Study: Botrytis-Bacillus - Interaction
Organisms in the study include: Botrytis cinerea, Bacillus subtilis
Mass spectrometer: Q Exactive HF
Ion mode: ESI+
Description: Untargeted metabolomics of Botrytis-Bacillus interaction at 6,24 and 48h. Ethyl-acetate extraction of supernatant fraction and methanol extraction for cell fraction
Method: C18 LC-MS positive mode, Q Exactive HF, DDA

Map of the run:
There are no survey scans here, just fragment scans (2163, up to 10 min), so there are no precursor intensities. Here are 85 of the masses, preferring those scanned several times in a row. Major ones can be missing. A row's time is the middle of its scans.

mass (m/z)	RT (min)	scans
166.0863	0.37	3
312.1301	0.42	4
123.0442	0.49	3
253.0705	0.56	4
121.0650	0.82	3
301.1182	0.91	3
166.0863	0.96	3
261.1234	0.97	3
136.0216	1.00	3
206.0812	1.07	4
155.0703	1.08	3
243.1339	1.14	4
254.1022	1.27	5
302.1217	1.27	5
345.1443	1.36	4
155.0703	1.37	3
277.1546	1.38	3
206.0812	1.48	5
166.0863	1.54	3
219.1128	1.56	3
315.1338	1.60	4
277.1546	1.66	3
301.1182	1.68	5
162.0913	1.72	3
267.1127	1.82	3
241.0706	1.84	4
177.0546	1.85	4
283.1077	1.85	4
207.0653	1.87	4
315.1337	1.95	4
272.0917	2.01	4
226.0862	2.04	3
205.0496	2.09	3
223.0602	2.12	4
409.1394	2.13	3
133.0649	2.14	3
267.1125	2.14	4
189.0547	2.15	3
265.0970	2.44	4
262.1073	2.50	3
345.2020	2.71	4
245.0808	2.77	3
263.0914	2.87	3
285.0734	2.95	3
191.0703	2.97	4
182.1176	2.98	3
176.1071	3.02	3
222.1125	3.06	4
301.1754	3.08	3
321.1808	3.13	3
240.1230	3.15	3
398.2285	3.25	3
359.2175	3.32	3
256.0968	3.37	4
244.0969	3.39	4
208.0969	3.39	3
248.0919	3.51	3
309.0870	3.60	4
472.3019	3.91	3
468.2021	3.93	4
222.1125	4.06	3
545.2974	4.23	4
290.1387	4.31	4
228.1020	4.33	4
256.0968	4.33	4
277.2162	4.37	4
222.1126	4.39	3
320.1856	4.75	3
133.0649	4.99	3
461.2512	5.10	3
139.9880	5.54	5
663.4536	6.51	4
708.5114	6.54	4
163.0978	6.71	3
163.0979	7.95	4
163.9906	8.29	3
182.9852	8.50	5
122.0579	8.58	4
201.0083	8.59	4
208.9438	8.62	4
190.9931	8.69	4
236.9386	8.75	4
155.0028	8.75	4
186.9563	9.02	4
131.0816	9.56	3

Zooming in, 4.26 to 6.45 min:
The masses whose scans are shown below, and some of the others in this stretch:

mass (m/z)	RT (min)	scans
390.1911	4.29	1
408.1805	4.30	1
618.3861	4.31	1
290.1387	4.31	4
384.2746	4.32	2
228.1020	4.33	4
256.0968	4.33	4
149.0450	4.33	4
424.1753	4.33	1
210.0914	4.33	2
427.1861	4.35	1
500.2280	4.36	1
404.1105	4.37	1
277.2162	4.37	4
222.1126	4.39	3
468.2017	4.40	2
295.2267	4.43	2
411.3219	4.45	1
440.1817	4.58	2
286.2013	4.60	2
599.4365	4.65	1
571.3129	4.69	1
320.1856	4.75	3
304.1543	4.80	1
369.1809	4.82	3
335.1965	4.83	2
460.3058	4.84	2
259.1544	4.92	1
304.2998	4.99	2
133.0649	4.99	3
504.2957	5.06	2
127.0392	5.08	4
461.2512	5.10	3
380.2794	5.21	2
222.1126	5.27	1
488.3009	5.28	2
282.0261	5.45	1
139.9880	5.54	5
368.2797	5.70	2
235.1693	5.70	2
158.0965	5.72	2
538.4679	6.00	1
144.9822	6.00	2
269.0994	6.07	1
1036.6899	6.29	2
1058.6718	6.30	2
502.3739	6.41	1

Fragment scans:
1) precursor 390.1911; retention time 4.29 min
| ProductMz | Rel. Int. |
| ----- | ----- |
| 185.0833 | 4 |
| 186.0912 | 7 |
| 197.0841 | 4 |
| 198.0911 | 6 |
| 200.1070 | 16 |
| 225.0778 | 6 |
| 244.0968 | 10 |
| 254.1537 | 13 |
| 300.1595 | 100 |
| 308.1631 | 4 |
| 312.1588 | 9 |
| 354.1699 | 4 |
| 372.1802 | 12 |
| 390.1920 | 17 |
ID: Likely formula C21H27NO6 ([M+H]+, ion C21H28NO6+).
Annotated peaks: 186.0912 C12H12NO+; 198.0911 C13H12NO+ (loss of C8H16O5); 200.1070 C13H14NO+ (loss of C8H14O5); 244.0968 C14H14NO3+ (loss of C7H14O3); 254.1537 C17H20NO+ (loss of C4H8O5); 300.1595 C18H22NO3+ (loss of C3H6O3); 390.1920 C21H28NO6+ precursor

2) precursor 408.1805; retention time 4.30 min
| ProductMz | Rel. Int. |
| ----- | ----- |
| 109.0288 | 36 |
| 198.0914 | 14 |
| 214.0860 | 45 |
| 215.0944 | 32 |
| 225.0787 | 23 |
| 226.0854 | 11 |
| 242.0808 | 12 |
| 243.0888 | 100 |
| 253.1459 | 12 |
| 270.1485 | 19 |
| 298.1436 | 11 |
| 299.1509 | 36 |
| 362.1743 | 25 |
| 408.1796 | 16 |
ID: Likely formula C24H25NO5 ([M+H]+, ion C24H26NO5+).
Annotated peaks: 109.0288 C6H5O2+; 198.0914 C13H12NO+; 214.0860 C13H12NO2+ (loss of C11H14O3); 215.0944 C13H13NO2+•; 225.0787 C14H11NO2+•; 242.0808 C14H12NO3+ (loss of C10H14O2); 243.0888 C14H13NO3+•; 253.1459 C17H19NO+•; 298.1436 C18H20NO3+ (loss of C6H6O2); 408.1796 C24H26NO5+ precursor

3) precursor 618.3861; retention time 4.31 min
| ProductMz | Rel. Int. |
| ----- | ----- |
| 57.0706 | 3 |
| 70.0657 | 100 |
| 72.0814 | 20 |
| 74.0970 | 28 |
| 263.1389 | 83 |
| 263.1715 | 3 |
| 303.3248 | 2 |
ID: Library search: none. No confident formula. Fragments with one fitting formula: 74.0970 C4H12N+, 72.0814 C4H10N+, 70.0657 C4H8N+. Possible markers: 70.0657 (proline immonium).

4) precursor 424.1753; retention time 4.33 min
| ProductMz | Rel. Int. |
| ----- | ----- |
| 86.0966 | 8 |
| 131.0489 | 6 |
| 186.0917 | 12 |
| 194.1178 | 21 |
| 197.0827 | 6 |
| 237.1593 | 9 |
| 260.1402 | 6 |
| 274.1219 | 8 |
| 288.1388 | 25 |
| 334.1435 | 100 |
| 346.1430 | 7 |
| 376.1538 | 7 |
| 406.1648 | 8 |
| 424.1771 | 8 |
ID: Likely formula C24H25NO6 ([M+H]+, ion C24H26NO6+).

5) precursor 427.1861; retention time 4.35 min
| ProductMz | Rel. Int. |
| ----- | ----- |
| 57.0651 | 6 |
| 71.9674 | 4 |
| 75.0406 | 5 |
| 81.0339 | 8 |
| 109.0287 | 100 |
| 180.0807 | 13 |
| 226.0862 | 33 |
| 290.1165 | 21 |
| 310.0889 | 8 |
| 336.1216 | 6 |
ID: Ion formula probably C23H27N2O6+.
Annotated peaks: 81.0339 C5H5O+; 109.0287 C6H5O2+; 180.0807 C13H10N+; 226.0862 C14H12NO2+; 290.1165 C16H18O5+•

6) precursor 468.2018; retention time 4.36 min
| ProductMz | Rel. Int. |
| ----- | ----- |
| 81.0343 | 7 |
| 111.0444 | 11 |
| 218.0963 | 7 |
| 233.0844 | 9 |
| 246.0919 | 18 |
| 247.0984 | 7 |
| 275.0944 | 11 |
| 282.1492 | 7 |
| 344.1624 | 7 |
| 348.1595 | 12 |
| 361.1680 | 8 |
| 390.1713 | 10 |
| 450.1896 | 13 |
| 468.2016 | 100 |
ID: Ion formula probably C26H30NO7+.
Annotated peaks: 81.0343 C5H5O+; 111.0444 C6H7O2+; 218.0963 C16H12N+; 233.0844 C16H11NO+•; 246.0919 C17H12NO+; 275.0944 C18H13NO2+•; 282.1492 C18H20NO2+ (loss of C8H10O5); 344.1624 C20H24O5+•; 348.1595 C22H22NO3+ (loss of C4H8O4); 361.1680 C23H23NO3+•; 390.1713 C24H24NO4+ (loss of C2H6O3); 468.2016 C26H30NO7+ precursor

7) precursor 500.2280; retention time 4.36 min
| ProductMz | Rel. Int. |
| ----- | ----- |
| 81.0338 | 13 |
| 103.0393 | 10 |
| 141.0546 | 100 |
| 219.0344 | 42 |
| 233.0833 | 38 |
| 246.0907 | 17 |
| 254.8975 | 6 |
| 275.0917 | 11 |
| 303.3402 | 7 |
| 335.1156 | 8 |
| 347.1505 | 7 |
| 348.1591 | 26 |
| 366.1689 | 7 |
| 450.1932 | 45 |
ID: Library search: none. No confident formula. Fragments with one fitting formula: 141.0546 C7H9O3+, 103.0393 C4H7O3+, 81.0338 C5H5O+.

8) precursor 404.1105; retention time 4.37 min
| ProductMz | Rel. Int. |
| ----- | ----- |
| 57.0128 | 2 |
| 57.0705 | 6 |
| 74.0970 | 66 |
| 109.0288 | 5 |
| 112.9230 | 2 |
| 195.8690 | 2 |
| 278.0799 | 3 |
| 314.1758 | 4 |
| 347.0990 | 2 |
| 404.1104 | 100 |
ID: Ion formula probably C21H19NNaO6+. Another ion of the same compound would help confirm this.

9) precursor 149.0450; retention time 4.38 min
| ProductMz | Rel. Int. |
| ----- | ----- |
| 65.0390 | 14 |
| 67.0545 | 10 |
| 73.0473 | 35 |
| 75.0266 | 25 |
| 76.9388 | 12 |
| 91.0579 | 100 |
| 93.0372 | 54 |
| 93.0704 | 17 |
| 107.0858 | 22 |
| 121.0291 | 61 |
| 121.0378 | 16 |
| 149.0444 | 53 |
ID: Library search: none. No confident formula.

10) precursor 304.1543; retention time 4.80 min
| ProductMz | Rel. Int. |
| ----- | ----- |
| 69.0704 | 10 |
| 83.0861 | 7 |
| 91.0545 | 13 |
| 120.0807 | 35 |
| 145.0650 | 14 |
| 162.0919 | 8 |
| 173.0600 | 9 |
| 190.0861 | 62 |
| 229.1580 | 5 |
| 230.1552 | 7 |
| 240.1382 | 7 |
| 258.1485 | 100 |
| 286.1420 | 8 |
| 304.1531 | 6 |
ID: Likely formula C17H21NO4 ([M+H]+, ion C17H22NO4+).
Annotated peaks: 69.0704 C5H9+; 83.0861 C6H11+; 91.0545 C7H7+; 120.0807 C8H10N+ (loss of C9H12O4); 145.0650 C10H9O+ (loss of C7H13NO3); 162.0919 C10H12NO+ (loss of C7H10O3); 173.0600 C11H9O2+ (loss of C6H13NO2); 190.0861 C11H12NO2+ (loss of C6H10O2); 230.1552 C15H20NO+ (loss of C2H2O3); 240.1382 C16H18NO+ (loss of CH2O2 + H2O); 258.1485 C16H20NO2+ (loss of CH2O2); 304.1531 C17H22NO4+ precursor
Structure candidates for C17H21NO4 [M+H]+, most likely first: 2-(3-benzyl-2,5-dioxopyrrolidin-1-yl)hexanoic acid, CCCCC(C(=O)O)N1C(=O)CC(Cc2ccccc2)C1=O, p=0.18; CCCCC(C(=O)O)N1C(=O)C2C3C=CC(C4CC34)C2C1=O, p=0.07; CCC(C)C(C(=O)O)N1C(=O)CC(Cc2ccccc2)C1=O (in silico), p=0.05; something else, p=0.70

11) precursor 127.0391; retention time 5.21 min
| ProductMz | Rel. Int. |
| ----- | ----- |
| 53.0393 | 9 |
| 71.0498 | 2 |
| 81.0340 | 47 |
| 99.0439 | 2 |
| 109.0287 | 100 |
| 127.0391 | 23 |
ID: The ion is C6H7O3+.
Annotated peaks: 53.0393 C4H5+ (loss of C2H2O3); 81.0340 C5H5O+ (loss of CH2O2); 109.0287 C6H5O2+ (loss of H2O); 127.0391 C6H7O3+ precursor

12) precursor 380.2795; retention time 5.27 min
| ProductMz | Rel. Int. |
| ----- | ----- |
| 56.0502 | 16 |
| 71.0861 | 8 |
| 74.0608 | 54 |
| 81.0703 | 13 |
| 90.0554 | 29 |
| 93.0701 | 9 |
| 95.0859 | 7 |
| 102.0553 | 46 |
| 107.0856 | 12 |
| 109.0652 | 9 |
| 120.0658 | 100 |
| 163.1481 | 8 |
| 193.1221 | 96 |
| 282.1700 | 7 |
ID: Likely formula C22H37NO4 ([M+H]+, ion C22H38NO4+).
Annotated peaks: 56.0502 C3H6N+; 71.0861 C5H11+; 74.0608 C3H8NO+; 81.0703 C6H9+; 90.0554 C3H8NO2+; 93.0701 C7H9+; 95.0859 C7H11+; 102.0553 C4H8NO2+; 107.0856 C8H11+; 109.0652 C7H9O+; 120.0658 C4H10NO3+; 163.1481 C12H19+; 193.1221 C12H17O2+ (loss of C10H21NO2); 282.1700 C15H24NO4+ (loss of C7H14)

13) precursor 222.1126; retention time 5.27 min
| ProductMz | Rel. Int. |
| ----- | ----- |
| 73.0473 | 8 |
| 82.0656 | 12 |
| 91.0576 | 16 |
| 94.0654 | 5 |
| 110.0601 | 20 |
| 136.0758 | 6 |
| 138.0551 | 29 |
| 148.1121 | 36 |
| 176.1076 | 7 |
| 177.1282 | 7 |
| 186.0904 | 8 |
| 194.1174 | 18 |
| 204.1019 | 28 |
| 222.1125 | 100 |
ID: Likely formula C12H15NO3 ([M+H]+, ion C12H16NO3+).
Annotated peaks: 82.0656 C5H8N+ (loss of C7H8O3); 94.0654 C6H8N+ (loss of C6H8O3); 110.0601 C6H8NO+ (loss of C6H8O2); 136.0758 C8H10NO+ (loss of C4H6O2); 138.0551 C7H8NO2+ (loss of C5H8O); 148.1121 C10H14N+ (loss of C2H2O3); 176.1076 C11H14NO+ (loss of CH2O2); 194.1174 C11H16NO2+ (loss of CO); 204.1019 C12H14NO2+ (loss of H2O); 222.1125 C12H16NO3+ precursor

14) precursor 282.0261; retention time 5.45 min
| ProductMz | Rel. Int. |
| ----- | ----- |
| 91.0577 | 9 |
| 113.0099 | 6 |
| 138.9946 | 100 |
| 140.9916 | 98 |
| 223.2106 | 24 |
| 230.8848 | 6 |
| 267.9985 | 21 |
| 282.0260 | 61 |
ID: Ion formula probably C14H12Cl2NO+. What was isolated is the M+2 isotope of that ion.

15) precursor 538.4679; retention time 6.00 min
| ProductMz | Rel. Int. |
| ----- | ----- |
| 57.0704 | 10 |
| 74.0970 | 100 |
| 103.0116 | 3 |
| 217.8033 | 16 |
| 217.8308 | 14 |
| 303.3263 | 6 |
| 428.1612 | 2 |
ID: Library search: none. No confident formula. Fragments with one fitting formula: 74.0970 C4H12N+, 57.0704 C4H9+.

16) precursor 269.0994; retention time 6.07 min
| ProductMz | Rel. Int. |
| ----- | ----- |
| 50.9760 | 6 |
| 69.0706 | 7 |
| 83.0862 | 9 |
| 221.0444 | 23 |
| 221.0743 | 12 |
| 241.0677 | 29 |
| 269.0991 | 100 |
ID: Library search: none. No confident formula. Losses from the precursor: C2H4 to 241.0677. Fragments with one fitting formula: 83.0862 C6H11+.

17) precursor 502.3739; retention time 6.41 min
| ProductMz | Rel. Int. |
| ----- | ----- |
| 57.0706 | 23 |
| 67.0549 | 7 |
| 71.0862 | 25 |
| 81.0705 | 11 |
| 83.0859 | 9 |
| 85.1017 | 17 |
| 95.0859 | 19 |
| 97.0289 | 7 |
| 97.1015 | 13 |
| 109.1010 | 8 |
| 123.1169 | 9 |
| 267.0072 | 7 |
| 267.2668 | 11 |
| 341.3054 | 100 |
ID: Likely formula C27H48O7 ([M+NH4]+, ion C27H52NO7+).
Annotated peaks: 57.0706 C4H9+; 67.0549 C5H7+; 71.0862 C5H11+; 81.0705 C6H9+; 83.0859 C6H11+; 85.1017 C6H13+; 95.0859 C7H11+; 97.0289 C5H5O2+; 97.1015 C7H13+; 109.1010 C8H13+; 123.1169 C9H15+; 341.3054 C21H41O3+ (loss of C6H11NO4)

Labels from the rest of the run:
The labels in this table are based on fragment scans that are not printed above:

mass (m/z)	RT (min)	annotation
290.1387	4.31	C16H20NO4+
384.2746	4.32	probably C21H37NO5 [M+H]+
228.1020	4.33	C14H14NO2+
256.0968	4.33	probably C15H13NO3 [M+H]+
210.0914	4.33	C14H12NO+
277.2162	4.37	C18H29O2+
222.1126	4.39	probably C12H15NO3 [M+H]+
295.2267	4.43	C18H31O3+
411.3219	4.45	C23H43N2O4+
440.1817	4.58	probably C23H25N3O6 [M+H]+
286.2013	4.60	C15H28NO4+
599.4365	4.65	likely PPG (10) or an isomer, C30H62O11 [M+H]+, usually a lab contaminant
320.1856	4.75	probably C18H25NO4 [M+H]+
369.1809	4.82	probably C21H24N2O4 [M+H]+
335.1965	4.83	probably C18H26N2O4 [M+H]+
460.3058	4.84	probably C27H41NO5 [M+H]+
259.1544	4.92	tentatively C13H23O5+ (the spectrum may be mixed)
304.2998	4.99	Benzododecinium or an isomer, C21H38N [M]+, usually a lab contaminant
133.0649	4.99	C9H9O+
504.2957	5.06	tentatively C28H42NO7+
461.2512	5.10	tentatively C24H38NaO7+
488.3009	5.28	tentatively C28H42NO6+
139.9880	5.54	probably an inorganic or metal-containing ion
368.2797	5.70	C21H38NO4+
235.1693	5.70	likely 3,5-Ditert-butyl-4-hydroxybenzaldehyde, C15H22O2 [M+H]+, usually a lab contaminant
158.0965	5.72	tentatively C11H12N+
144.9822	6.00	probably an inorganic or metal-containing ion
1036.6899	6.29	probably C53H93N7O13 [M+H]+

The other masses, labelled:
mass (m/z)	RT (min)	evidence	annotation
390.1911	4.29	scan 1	probably C21H27NO6 [M+H]+
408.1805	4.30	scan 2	probably C24H25NO5 [M+H]+
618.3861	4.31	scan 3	no label
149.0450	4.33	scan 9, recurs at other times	no label (perhaps background, or a peak's tail)
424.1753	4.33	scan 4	probably C24H25NO6 [M+H]+
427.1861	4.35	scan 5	tentatively C23H27N2O6+
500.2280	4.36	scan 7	no label
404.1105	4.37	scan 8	tentatively C21H19NNaO6+
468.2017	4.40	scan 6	tentatively C26H30NO7+
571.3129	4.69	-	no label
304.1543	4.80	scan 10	probably C17H21NO4 [M+H]+
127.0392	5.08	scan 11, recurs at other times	C6H7O3+ (perhaps background, or a peak's tail)
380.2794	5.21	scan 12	probably C22H37NO4 [M+H]+
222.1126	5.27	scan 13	probably C12H15NO3 [M+H]+
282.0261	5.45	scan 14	perhaps an isotope peak of C14H12Cl2NO+
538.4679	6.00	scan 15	no label
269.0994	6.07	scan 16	no label
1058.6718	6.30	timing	probably [M+Na]+ of the molecule that gives 1036.6899 (C53H93N7O13)
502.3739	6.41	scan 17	probably C27H48O7 [M+NH4]+

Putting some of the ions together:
- At 6.29 min, 2 masses probably come from one molecule, C53H93N7O13: 1036.6899 [M+H]+ and 1058.6718 [M+Na]+.